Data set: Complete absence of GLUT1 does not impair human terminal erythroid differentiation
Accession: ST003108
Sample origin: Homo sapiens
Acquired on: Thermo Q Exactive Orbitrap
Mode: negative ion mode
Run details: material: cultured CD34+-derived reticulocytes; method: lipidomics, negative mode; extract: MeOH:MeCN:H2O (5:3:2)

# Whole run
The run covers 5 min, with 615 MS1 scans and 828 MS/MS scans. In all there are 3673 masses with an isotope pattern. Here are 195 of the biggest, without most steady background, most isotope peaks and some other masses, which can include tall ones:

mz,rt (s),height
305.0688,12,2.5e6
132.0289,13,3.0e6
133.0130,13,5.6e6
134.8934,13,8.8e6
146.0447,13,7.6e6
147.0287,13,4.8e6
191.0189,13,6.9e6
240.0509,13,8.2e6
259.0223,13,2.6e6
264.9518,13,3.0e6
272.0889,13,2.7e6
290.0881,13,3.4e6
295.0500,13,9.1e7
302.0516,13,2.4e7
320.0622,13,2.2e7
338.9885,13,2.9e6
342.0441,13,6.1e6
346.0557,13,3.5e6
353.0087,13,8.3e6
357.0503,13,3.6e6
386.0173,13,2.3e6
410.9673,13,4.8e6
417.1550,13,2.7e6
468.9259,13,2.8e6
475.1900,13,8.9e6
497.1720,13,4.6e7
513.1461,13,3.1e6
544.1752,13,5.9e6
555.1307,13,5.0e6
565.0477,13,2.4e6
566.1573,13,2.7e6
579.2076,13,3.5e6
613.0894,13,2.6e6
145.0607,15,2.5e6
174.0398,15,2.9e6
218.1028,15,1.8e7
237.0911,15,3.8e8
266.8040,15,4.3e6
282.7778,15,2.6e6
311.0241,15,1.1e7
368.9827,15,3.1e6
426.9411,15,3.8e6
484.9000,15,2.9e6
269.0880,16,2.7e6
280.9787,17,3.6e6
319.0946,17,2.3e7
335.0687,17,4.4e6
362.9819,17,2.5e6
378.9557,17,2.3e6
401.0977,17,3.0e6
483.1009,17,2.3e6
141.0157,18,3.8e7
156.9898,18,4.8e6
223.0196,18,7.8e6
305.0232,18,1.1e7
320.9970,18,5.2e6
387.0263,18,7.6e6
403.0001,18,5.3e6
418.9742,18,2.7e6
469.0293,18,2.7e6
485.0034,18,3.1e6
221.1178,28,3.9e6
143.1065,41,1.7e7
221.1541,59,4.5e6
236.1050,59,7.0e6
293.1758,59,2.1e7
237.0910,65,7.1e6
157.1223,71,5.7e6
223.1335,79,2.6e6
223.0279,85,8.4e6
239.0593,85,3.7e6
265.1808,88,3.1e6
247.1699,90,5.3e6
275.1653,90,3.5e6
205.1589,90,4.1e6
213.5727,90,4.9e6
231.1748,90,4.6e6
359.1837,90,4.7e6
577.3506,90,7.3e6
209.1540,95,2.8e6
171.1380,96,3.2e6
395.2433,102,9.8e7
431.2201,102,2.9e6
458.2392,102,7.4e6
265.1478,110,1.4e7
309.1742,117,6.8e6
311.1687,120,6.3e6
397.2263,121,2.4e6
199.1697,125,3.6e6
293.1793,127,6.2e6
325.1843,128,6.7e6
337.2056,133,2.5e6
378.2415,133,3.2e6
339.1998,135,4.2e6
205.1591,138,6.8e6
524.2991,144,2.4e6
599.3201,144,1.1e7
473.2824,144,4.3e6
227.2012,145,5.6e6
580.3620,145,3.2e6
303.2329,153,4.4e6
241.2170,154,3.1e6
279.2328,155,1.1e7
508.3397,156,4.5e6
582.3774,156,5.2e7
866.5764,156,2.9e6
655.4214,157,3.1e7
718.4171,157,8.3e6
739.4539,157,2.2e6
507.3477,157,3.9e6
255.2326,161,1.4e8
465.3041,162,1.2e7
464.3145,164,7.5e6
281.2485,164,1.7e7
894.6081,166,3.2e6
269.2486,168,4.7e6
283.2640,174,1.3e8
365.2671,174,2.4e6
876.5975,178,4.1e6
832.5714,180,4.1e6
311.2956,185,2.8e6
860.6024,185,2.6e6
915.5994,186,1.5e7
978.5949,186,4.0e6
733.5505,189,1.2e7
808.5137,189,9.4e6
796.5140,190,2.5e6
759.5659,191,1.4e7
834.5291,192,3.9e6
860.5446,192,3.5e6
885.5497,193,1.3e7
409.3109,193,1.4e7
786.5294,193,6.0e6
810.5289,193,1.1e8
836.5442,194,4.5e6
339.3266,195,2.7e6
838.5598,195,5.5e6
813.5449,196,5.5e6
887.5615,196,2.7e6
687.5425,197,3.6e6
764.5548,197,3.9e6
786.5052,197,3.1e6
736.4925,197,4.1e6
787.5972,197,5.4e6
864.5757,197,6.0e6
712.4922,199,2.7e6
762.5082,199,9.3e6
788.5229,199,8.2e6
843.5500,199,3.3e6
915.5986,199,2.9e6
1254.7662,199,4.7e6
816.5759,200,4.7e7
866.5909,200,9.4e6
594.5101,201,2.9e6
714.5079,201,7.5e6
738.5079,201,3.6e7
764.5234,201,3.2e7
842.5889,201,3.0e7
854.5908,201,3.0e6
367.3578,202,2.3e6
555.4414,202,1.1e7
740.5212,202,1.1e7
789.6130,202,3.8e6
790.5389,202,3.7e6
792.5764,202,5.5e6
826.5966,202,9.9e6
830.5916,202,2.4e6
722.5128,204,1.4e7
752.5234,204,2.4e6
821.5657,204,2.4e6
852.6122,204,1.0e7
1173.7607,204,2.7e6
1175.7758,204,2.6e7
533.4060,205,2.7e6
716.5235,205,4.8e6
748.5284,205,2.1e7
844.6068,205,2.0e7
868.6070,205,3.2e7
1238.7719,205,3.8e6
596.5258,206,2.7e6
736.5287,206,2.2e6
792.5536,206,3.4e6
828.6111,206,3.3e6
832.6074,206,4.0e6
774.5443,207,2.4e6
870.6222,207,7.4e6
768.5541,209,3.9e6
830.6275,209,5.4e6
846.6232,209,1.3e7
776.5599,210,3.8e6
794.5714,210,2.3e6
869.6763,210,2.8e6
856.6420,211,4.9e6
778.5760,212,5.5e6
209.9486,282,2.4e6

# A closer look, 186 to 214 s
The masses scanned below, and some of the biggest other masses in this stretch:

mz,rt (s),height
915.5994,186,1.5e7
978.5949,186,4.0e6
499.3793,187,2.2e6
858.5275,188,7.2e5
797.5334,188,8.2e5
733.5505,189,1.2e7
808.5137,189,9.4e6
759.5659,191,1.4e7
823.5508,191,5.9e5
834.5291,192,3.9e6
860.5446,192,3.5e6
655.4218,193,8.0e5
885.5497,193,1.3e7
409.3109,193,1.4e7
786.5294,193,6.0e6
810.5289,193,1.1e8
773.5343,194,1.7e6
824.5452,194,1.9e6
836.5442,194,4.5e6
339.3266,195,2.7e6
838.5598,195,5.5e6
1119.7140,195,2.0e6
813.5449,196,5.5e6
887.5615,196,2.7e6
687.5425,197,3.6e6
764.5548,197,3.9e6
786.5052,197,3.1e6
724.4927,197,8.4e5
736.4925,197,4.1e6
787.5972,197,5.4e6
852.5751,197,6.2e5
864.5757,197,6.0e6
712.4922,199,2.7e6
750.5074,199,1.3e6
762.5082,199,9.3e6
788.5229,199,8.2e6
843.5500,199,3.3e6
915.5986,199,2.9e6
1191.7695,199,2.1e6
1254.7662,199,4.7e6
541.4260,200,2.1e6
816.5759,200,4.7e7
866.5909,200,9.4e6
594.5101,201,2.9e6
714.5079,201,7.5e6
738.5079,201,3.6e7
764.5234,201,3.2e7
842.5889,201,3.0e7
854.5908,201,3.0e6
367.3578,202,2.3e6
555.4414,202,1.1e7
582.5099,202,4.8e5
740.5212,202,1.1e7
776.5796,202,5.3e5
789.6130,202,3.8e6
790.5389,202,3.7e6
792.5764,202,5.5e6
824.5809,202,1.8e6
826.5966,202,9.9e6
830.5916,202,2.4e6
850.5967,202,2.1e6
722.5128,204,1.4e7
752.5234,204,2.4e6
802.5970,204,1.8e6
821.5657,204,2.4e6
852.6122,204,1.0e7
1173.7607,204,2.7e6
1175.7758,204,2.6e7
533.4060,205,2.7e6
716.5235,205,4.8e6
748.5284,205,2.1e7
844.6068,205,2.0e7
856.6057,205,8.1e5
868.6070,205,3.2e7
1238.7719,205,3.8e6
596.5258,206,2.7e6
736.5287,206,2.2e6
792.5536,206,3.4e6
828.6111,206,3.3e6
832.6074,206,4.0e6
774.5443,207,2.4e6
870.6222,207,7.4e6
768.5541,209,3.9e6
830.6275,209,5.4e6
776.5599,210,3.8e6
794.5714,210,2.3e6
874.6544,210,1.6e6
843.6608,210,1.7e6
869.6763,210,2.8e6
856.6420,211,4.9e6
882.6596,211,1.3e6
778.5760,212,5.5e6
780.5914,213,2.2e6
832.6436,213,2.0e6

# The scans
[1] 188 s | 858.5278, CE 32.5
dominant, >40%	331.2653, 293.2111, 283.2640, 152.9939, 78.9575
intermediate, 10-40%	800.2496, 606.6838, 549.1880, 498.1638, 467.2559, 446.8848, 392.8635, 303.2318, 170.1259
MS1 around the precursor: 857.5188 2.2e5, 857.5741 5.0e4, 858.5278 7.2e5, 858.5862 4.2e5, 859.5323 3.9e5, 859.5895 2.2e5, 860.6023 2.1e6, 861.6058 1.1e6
C48H77NO10P-; most likely C48H78NO10P as [M-H]-. No structure assigned.

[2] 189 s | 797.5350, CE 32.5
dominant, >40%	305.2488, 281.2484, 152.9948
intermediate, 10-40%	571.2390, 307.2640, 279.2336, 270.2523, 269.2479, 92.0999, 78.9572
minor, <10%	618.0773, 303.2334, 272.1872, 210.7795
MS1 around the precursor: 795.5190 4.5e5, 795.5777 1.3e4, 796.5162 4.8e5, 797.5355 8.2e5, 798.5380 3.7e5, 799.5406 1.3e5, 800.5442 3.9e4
Fragments are those of a phosphatidylglycerol (or its isomer BMP). Mass fits PG 18:1_20:3, C44H79O10P, as [M-H]-. Double-bond positions are not determined.
Peak assignments:
- m/z 152.9948 C3H6O5P-
- m/z 269.2479 C17H33O2-
- m/z 281.2484 C18H33O2-
- m/z 305.2488 C20H33O2-
- m/z 307.2640 C20H35O2-

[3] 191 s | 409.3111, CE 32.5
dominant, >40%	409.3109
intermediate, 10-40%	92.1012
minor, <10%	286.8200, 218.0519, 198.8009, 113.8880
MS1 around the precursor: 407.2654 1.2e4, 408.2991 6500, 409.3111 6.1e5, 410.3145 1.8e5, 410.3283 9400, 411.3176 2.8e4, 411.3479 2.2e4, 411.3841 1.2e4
Ion formula probably C28H41O2-.

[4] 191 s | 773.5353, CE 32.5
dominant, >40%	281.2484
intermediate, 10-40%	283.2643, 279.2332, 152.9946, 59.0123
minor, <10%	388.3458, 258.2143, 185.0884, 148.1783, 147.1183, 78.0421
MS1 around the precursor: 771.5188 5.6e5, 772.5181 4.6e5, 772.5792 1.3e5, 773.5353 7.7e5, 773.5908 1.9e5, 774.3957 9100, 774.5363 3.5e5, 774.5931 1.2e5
[M-H]- of PG 18:1_18:1, C42H79O10P (rule-based lipid annotation).
Peak assignments:
- m/z 147.1183 C11H15-
- m/z 152.9946 C3H6O5P-
- m/z 279.2332 C18H31O2-
- m/z 281.2484 C18H33O2-
- m/z 283.2643 C18H35O2-

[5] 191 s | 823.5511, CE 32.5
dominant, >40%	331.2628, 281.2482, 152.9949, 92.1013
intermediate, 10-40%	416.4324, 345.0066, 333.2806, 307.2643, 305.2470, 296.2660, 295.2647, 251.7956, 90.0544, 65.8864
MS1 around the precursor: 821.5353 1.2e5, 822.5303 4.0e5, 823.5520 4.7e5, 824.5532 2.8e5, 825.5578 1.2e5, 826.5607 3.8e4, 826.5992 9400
PG 40:5, C46H81O10P, [M-H]-; phosphatidylglycerol (or its isomer BMP) by its class-specific fragments.
Peak assignments:
- m/z 152.9949 C3H6O5P-
- m/z 281.2482 C18H33O2-
- m/z 305.2470 C20H33O2-
- m/z 307.2643 C20H35O2-
- m/z 331.2628 C22H35O2-

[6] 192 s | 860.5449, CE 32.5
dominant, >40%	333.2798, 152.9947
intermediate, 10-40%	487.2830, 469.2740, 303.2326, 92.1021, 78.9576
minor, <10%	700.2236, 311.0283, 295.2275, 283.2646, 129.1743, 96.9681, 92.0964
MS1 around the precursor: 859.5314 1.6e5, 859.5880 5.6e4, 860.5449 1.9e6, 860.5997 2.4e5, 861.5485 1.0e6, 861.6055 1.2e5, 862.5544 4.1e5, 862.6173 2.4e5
C48H79NO10P-; most likely C48H80NO10P as [M-H]-. No structure assigned. Class: Glycerophospholipids.
Peak assignments:
- m/z 152.9947 C3H6O5P-
- m/z 295.2275 C18H31O3-
- m/z 303.2326 C20H31O2-
- m/z 333.2798 C22H37O2-
- m/z 469.2740 C32H37O3-
- m/z 487.2830 C25H44O7P-

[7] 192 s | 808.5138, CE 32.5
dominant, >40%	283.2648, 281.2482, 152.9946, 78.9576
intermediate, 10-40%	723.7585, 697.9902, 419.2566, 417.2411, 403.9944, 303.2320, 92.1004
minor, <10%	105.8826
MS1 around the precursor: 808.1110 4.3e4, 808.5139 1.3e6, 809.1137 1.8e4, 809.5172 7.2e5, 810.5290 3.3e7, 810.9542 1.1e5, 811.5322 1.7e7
Lipid PS 38:5 (C44H76NO10P, [M-H]-); chains and positions are not fixed.
Peak assignments:
- m/z 152.9946 C3H6O5P-
- m/z 281.2482 C18H33O2-
- m/z 303.2320 C20H31O2-
- m/z 417.2411 C21H38O6P-
- m/z 419.2566 C21H40O6P-

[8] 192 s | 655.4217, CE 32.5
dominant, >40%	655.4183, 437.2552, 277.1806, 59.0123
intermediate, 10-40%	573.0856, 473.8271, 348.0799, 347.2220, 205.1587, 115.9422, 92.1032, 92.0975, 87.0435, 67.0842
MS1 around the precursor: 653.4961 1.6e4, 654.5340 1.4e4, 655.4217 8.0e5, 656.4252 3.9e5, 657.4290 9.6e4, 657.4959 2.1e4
Ion formula probably C39H59O8-. This spectrum alone may not be enough to confirm it.

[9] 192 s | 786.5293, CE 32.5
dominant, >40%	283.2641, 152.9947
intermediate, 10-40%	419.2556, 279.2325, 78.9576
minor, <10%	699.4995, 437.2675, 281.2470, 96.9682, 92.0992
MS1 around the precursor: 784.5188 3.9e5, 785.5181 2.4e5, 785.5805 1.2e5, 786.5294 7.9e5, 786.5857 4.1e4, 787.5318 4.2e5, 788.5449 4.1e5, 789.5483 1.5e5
phosphatidylserine; PS 18:0_18:2; C42H78NO10P; [M-H]-. Chain lengths come from the fragments; sn-positions and double-bond positions are open.
Peak assignments:
- m/z 152.9947 C3H6O5P-
- m/z 279.2325 C18H31O2-
- m/z 281.2470 C18H33O2-
- m/z 283.2641 C18H35O2-
- m/z 419.2556 C21H40O6P-
- m/z 437.2675 C21H42O7P-

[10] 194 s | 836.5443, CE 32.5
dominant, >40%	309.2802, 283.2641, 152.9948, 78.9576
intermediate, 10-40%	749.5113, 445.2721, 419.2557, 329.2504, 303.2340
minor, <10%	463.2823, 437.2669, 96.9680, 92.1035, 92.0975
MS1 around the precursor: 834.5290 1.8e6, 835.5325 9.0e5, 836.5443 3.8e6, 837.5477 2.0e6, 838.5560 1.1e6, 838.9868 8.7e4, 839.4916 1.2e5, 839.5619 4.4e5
[M-H]- of PS 20:1_20:4, C46H80NO10P (rule-based lipid annotation).
Peak assignments:
- m/z 152.9948 C3H6O5P-
- m/z 283.2641 C18H35O2-
- m/z 419.2557 C21H40O6P-
- m/z 437.2669 C21H42O7P-
- m/z 445.2721 C23H42O6P-
- m/z 463.2823 C23H44O7P-
- m/z 749.5113 C43H74O8P- loss of C3H5NO2

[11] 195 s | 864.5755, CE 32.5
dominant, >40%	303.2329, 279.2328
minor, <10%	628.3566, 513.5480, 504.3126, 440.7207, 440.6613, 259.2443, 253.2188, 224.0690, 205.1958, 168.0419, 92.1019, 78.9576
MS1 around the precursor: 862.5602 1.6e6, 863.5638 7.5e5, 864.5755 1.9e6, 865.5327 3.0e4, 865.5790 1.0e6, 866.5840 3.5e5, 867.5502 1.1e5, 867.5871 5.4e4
C48H83NO10P-; most likely C46H80NO8P as [M+CH3COO]-. No structure assigned. Class: Glycerophospholipids.
Peak assignments:
- m/z 168.0419 C4H11NO4P-
- m/z 224.0690 C7H15NO5P-
- m/z 279.2328 C18H31O2-
- m/z 303.2329 C20H31O2-

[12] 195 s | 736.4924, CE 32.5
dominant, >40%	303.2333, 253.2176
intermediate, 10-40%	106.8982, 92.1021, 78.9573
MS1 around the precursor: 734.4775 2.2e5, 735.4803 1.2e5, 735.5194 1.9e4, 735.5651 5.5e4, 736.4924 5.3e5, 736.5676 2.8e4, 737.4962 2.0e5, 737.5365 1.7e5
C41H71NO8P-; most likely C41H72NO8P as [M-H]-. No structure assigned. Class: Glycerophospholipids.
Peak assignments:
- m/z 253.2176 C16H29O2-

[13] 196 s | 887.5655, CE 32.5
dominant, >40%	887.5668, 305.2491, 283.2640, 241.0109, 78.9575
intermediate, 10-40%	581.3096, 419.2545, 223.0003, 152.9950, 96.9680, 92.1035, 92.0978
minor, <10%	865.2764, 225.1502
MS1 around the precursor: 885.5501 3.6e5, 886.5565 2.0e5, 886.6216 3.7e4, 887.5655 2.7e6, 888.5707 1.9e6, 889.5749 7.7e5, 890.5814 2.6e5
phosphatidylinositol; PI 18:0_20:3; C47H85O13P; [M-H]-.
Peak assignments:
- m/z 152.9950 C3H6O5P-
- m/z 223.0003 C6H8O7P-
- m/z 241.0109 C6H10O8P-
- m/z 283.2640 C18H35O2-
- m/z 419.2545 C21H40O6P-
- m/z 581.3096 C27H50O11P-
- m/z 887.5668 C47H84O13P- (precursor)

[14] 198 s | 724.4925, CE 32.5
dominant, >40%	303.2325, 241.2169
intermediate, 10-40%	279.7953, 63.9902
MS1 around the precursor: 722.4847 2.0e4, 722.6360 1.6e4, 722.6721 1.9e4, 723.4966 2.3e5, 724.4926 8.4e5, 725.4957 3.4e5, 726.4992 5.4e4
C40H71NO8P-; most likely C40H72NO8P as [M-H]-. No structure assigned. Class: Glycerophospholipids.
Peak assignments:
- m/z 241.2169 C15H29O2-
- m/z 303.2325 C20H31O2-

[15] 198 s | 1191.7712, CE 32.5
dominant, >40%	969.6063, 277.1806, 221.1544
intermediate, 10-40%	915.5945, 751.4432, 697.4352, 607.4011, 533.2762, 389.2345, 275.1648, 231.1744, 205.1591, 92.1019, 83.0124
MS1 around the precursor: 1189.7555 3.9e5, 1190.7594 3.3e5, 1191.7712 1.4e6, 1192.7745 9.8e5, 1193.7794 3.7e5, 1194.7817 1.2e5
Ion formula probably C73H107O13-.
Peak assignments:
- m/z 205.1591 C14H21O-
- m/z 221.1544 C14H21O2-
- m/z 231.1744 C16H23O-
- m/z 275.1648 C17H23O3-
- m/z 277.1806 C17H25O3-
- m/z 915.5945 C56H83O10-
- m/z 969.6063 C59H85O11-

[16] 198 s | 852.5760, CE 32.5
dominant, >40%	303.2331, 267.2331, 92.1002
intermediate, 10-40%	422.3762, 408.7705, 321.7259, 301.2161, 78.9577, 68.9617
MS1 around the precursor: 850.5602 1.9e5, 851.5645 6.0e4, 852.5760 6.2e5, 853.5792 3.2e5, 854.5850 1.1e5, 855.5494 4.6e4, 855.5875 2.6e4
Ion formula probably C47H83NO10P-.

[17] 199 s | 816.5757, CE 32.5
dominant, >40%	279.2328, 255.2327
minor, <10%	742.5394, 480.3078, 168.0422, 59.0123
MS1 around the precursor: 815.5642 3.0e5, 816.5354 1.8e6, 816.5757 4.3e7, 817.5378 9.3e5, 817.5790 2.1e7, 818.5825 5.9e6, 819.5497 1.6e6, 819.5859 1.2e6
[M+CH3COO]- of PC 16:0_18:2, C42H80NO8P (rule-based lipid annotation). Chain lengths come from the fragments; sn-positions and double-bond positions are open.
Peak assignments:
- m/z 255.2327 C16H31O2-
- m/z 279.2328 C18H31O2-

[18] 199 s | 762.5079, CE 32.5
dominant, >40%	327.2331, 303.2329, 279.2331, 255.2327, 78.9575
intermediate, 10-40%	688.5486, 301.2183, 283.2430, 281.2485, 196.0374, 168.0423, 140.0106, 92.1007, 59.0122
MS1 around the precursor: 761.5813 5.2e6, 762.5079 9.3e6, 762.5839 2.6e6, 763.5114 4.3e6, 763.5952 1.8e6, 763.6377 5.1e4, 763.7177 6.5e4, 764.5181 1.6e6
phosphatidylethanolamine; PE 38:6; C43H74NO8P; [M-H]-.
Peak assignments:
- m/z 140.0106 C2H7NO4P-
- m/z 168.0423 C4H11NO4P-
- m/z 196.0374 C5H11NO5P-
- m/z 255.2327 C16H31O2-
- m/z 279.2331 C18H31O2-
- m/z 281.2485 C18H33O2-
- m/z 283.2430 C21H31-
- m/z 303.2329 C20H31O2-
- m/z 327.2331 C22H31O2-

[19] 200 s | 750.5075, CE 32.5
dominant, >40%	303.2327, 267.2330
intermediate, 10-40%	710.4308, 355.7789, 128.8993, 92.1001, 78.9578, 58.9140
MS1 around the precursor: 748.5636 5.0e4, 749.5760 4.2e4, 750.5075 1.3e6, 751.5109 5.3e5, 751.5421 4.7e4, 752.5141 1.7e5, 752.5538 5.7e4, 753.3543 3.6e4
C42H73NO8P-; most likely C42H74NO8P as [M-H]-. No structure assigned. Class: Glycerophospholipids.
Peak assignments:
- m/z 267.2330 C17H31O2-
- m/z 303.2327 C20H31O2-

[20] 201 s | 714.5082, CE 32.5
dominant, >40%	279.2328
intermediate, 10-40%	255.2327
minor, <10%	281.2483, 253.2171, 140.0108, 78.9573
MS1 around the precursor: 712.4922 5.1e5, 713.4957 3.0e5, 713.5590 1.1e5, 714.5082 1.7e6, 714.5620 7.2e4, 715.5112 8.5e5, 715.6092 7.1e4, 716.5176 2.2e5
PE 16:0_18:2, C39H74NO8P, [M-H]-; phosphatidylethanolamine by its class-specific fragments.
Peak assignments:
- m/z 140.0108 C2H7NO4P-
- m/z 253.2171 C16H29O2-
- m/z 255.2327 C16H31O2-
- m/z 279.2328 C18H31O2-
- m/z 281.2483 C18H33O2-

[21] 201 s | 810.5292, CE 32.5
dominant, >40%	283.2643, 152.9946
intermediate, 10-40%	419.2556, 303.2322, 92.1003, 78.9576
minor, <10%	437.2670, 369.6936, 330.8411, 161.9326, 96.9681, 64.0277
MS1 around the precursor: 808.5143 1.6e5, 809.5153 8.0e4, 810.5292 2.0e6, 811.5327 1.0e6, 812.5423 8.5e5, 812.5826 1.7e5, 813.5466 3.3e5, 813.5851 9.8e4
Ion formula C44H77NO10P-; adduct and structure open. Class: Glycerophospholipids.
Peak assignments:
- m/z 152.9946 C3H6O5P-
- m/z 283.2643 C18H35O2-
- m/z 303.2322 C20H31O2-
- m/z 419.2556 C21H40O6P-
- m/z 437.2670 C21H42O7P-

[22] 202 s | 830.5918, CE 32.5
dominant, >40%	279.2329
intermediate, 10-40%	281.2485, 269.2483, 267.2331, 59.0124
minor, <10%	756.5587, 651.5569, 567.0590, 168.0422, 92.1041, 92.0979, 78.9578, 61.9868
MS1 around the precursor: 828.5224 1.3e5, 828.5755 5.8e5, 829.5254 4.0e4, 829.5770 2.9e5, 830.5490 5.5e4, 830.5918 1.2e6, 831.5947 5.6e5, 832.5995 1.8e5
C45H85NO10P-; most likely C43H82NO8P as [M+CH3COO]-. No structure assigned. Class: Glycerophospholipids.
Peak assignments:
- m/z 168.0422 C4H11NO4P-
- m/z 267.2331 C17H31O2-
- m/z 269.2483 C17H33O2-
- m/z 279.2329 C18H31O2-
- m/z 281.2485 C18H33O2-

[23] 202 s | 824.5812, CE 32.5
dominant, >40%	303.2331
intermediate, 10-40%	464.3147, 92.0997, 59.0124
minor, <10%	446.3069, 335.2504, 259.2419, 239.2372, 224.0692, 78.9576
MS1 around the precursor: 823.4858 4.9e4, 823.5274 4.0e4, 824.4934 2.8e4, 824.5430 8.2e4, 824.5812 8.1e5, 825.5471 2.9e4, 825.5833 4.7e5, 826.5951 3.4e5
C44H80NO7P, [M+CH3COO]-: PC O-36:5 or an isomer (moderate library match). Belongs to ether phosphatidylcholine.
Peak assignments:
- m/z 224.0692 C7H15NO5P-
- m/z 239.2372 C16H31O-
- m/z 259.2419 C19H31-
- m/z 303.2331 C20H31O2-
- m/z 464.3147 C23H47NO6P-

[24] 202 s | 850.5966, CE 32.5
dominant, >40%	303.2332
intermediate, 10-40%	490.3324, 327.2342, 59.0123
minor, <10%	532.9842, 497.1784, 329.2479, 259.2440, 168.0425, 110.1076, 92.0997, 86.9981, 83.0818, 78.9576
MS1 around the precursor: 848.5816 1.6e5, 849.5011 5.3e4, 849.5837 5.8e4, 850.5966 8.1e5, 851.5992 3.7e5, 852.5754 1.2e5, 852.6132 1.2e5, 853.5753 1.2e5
Lipid PC O-38:6 (C46H82NO7P, [M+CH3COO]-); chains and positions are not fixed.
Peak assignments:
- m/z 168.0425 C4H11NO4P-
- m/z 303.2332 C20H31O2-
- m/z 329.2479 C22H33O2-

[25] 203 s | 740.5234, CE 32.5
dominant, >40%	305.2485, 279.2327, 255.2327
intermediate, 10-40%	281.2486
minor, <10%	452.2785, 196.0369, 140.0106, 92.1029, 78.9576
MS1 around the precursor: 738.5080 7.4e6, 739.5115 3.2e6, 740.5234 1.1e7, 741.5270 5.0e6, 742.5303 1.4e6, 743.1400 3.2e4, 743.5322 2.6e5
phosphatidylethanolamine; PE 36:3; C41H76NO8P; [M-H]-.
Peak assignments:
- m/z 140.0106 C2H7NO4P-
- m/z 196.0369 C5H11NO5P-
- m/z 255.2327 C16H31O2-
- m/z 279.2327 C18H31O2-
- m/z 281.2486 C18H33O2-
- m/z 305.2485 C20H33O2-
- m/z 452.2785 C21H43NO7P-

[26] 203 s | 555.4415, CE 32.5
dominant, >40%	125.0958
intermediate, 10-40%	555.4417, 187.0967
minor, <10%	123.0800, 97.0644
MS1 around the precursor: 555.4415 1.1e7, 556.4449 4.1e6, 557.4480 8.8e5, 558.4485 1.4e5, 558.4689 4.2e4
C36H59O4-; most likely C36H60O4 as [M-H]-. No structure assigned.

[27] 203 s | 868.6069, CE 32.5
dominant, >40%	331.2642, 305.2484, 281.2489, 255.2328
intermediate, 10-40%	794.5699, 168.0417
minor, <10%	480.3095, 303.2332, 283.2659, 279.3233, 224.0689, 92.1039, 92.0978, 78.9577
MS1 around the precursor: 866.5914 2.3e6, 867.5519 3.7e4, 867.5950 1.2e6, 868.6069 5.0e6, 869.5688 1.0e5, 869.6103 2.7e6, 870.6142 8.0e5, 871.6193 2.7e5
Level 3: PC 38:4 | C46H84NO8P | [M+CH3COO]-. Sum composition; the individual chains are not resolved.
Peak assignments:
- m/z 168.0417 C4H11NO4P-
- m/z 224.0689 C7H15NO5P-
- m/z 255.2328 C16H31O2-
- m/z 305.2484 C20H33O2-
- m/z 331.2642 C22H35O2-
- m/z 794.5699 C45H81NO8P- loss of C3H6O2

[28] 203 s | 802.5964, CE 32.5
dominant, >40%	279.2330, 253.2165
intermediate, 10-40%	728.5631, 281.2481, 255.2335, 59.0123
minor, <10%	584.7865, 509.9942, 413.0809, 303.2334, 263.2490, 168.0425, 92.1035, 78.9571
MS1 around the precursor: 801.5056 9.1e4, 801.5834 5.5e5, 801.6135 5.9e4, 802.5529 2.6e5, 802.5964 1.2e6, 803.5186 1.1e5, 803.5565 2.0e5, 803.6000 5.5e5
Likely the lipid PC O-34:2 (C42H82NO7P, [M+CH3COO]-).
Peak assignments:
- m/z 168.0425 C4H11NO4P-
- m/z 253.2165 C16H29O2-
- m/z 279.2330 C18H31O2-
- m/z 281.2481 C18H33O2-

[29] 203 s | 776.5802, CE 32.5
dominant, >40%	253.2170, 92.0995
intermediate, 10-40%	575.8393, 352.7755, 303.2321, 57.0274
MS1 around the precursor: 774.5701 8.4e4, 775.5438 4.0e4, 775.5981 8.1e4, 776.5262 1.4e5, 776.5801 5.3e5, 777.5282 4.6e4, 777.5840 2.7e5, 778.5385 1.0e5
C42H83NO9P-; most likely C40H80NO7P as [M+CH3COO]-. No structure assigned. Class: Glycerophospholipids.
Peak assignments:
- m/z 253.2170 C16H29O2-
- m/z 303.2321 C20H31O2-

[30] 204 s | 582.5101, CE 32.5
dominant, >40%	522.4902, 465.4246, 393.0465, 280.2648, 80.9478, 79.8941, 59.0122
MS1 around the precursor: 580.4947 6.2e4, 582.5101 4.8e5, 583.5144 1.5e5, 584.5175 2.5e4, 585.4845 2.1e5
Ion formula probably C35H68NO5-. Much of the strong signal is not assigned to this ion.

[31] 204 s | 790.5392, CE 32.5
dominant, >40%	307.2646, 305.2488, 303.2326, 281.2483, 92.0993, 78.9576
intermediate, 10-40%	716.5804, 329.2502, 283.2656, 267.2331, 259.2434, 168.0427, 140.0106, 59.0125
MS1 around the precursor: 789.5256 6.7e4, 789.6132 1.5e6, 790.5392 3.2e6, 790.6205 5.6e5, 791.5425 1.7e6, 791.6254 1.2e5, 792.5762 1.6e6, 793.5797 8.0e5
Lipid: PE 40:6 (C45H78NO8P, [M-H]-).
Peak assignments:
- m/z 140.0106 C2H7NO4P-
- m/z 168.0427 C4H11NO4P-
- m/z 259.2434 C19H31-
- m/z 267.2331 C17H31O2-
- m/z 281.2483 C18H33O2-
- m/z 303.2326 C20H31O2-

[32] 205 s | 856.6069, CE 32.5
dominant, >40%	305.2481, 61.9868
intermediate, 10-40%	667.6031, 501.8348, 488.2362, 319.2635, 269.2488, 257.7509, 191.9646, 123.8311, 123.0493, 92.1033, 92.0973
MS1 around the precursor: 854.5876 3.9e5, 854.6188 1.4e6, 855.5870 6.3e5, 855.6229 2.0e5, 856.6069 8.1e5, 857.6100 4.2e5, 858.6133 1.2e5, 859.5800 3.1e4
Ion formula probably C47H87NO10P-. Much of the strong signal is not assigned to this ion.

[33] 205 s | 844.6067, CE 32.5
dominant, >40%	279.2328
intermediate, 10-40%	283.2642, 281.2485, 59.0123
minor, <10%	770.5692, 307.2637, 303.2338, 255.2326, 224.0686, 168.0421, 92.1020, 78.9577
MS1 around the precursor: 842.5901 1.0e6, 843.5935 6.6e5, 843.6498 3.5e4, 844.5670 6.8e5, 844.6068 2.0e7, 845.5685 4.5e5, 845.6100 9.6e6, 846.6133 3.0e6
[M+CH3COO]- of PC 36:2, C44H84NO8P (rule-based lipid annotation).
Peak assignments:
- m/z 168.0421 C4H11NO4P-
- m/z 224.0686 C7H15NO5P-
- m/z 255.2326 C16H31O2-
- m/z 279.2328 C18H31O2-
- m/z 281.2485 C18H33O2-
- m/z 283.2642 C18H35O2-
- m/z 307.2637 C20H35O2-
- m/z 770.5692 C43H81NO8P- loss of C3H6O2

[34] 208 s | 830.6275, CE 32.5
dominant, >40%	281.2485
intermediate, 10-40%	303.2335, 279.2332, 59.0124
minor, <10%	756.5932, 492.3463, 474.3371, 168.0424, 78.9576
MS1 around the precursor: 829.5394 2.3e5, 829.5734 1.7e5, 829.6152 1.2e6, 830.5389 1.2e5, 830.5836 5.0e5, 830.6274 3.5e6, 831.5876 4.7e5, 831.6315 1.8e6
C46H89NO9P-; most likely C44H86NO7P as [M+CH3COO]-. No structure assigned. Class: Glycerophospholipids.
Peak assignments:
- m/z 279.2332 C18H31O2-
- m/z 281.2485 C18H33O2-

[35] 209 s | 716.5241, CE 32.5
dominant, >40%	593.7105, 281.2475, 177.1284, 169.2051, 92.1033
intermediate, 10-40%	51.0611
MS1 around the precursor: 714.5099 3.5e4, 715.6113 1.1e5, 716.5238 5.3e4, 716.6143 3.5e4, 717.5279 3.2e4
Ion formula probably C39H75NO8P-. Much of the strong signal is not assigned to this ion.

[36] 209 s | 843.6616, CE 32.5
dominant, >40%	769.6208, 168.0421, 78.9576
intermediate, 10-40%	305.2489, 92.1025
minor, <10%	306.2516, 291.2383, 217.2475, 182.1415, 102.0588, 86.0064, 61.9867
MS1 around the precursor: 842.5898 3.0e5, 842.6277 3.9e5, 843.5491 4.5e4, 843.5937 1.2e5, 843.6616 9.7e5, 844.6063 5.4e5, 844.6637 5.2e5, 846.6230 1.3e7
Ion formula probably C47H92N2O8P-. Class: Sphingolipids.
Peak assignments:
- m/z 168.0421 C4H11NO4P-
- m/z 769.6208 C44H86N2O6P- loss of C3H6O2

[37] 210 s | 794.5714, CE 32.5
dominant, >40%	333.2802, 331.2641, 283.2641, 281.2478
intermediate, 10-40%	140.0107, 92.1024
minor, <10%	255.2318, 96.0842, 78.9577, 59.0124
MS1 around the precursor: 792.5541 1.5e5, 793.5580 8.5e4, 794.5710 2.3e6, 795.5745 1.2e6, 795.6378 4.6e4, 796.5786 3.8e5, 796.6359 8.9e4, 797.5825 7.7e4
Level 3: PE 40:4 | C45H82NO8P | [M-H]-.
Peak assignments:
- m/z 140.0107 C2H7NO4P-
- m/z 255.2318 C16H31O2-
- m/z 281.2478 C18H33O2-
- m/z 283.2641 C18H35O2-
- m/z 331.2641 C22H35O2-

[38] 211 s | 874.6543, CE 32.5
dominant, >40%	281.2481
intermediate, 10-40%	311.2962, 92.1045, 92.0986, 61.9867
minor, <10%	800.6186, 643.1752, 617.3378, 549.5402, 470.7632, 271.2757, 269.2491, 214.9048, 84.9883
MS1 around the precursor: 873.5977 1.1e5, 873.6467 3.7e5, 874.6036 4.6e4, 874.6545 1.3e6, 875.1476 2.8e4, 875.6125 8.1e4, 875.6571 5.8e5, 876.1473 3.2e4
[M+CH3COO]- of PC 18:1_20:0, C46H90NO8P (rule-based lipid annotation).
Peak assignments:
- m/z 281.2481 C18H33O2-

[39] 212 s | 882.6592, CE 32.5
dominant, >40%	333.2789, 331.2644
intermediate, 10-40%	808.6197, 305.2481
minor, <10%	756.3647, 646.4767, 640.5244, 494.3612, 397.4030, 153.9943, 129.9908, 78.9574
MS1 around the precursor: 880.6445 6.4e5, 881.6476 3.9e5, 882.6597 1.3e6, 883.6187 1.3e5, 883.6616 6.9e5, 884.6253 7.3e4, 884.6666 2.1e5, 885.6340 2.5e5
Tentatively the lipid PE O-44:4 (C49H92NO7P, [M+HCOO]-).
Peak assignments:
- m/z 305.2481 C20H33O2-
- m/z 331.2644 C22H35O2-
- m/z 333.2789 C22H37O2-
- m/z 397.4030 C26H53O2-
- m/z 494.3612 C25H53NO6P-
- m/z 808.6197 C47H87NO7P- loss of C3H6O2

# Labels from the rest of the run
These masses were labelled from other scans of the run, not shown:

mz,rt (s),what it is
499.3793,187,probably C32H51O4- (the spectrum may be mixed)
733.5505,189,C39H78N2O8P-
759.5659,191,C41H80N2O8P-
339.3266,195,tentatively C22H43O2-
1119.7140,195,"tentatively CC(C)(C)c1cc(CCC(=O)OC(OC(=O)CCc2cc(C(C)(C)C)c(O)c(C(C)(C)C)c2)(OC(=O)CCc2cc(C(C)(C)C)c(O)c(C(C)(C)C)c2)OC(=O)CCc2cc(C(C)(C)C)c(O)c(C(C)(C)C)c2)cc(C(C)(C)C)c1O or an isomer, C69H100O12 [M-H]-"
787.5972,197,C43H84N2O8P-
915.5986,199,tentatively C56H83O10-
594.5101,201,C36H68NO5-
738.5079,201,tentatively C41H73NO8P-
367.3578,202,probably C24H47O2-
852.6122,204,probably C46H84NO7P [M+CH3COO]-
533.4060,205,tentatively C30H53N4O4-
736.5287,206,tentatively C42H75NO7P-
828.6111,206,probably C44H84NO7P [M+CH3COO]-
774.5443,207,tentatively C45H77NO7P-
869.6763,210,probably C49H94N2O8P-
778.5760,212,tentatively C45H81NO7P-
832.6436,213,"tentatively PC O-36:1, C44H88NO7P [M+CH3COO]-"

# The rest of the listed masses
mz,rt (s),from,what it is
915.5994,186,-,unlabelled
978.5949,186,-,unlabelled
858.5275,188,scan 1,probably C48H78NO10P [M-H]-
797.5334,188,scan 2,"PG 18:1_20:3 or its isomer BMP, C44H79O10P [M-H]-"
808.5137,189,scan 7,"PS 38:5, C44H76NO10P [M-H]-"
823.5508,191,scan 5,"PG 40:5 or its isomer BMP, C46H81O10P [M-H]-"
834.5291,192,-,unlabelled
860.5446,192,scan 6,probably C48H80NO10P [M-H]-
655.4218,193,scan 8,tentatively C39H59O8-
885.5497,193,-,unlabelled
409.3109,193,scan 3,tentatively C28H41O2-
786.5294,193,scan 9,"PS 18:0_18:2, C42H78NO10P [M-H]-"
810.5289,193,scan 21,C44H77NO10P-
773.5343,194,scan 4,"PG 18:1_18:1 or its isomer BMP, C42H79O10P [M-H]-"
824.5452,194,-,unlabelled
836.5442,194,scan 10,"PS 20:1_20:4, C46H80NO10P [M-H]-"
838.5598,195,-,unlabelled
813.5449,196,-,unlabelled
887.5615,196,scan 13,"PI 18:0_20:3, C47H85O13P [M-H]-"
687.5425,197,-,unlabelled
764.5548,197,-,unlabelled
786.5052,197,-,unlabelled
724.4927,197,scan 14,probably C40H72NO8P [M-H]-
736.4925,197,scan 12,probably C41H72NO8P [M-H]-
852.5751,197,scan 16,tentatively C47H83NO10P-
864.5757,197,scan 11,probably C46H80NO8P [M+CH3COO]-
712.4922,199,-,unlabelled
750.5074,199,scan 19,probably C42H74NO8P [M-H]-
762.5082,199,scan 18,"PE 38:6, C43H74NO8P [M-H]-"
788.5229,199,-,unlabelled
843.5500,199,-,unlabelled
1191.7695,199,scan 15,tentatively C73H107O13-
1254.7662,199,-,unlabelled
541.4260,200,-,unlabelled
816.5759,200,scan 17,"PC 16:0_18:2, C42H80NO8P [M+CH3COO]-"
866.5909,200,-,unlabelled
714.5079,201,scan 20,"PE 16:0_18:2, C39H74NO8P [M-H]-"
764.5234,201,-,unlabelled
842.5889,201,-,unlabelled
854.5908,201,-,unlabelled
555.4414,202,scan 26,probably C36H60O4 [M-H]-
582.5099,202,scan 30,tentatively C35H68NO5- (the spectrum may be mixed)
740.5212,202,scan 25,"PE 36:3, C41H76NO8P [M-H]-"
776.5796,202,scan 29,probably C40H80NO7P [M+CH3COO]-
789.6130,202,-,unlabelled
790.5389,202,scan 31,"PE 40:6, C45H78NO8P [M-H]-"
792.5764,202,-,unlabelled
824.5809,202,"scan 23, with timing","tentatively PC O-36:5 or an isomer, C44H80NO7P [M+CH3COO]-, though it may just be [M-H+CH3COONa]- of the molecule that gives 802.5970 (likely PC O-34:2)"
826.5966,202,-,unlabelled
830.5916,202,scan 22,probably C43H82NO8P [M+CH3COO]-
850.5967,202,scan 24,"PC O-38:6, C46H82NO7P [M+CH3COO]-"
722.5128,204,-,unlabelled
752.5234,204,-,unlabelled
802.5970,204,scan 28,"likely PC O-34:2, C42H82NO7P [M+CH3COO]-"
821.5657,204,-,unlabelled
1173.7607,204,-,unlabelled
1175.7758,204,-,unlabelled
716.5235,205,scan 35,tentatively C39H75NO8P- (the spectrum may be mixed)
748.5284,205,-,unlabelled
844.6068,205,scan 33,"PC 36:2, C44H84NO8P [M+CH3COO]-"
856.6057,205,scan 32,tentatively C47H87NO10P- (the spectrum may be mixed)
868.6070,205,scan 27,"PC 38:4, C46H84NO8P [M+CH3COO]-"
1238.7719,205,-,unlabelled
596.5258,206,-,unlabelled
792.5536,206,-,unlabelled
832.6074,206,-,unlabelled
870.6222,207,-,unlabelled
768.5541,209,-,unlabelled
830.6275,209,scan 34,probably C44H86NO7P [M+CH3COO]-
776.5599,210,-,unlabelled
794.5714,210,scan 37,"PE 40:4, C45H82NO8P [M-H]-"
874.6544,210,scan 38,"PC 18:1_20:0, C46H90NO8P [M+CH3COO]-"
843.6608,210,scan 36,tentatively C47H92N2O8P-
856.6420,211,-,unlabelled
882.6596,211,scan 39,"tentatively PE O-44:4, C49H92NO7P [M+HCOO]-"
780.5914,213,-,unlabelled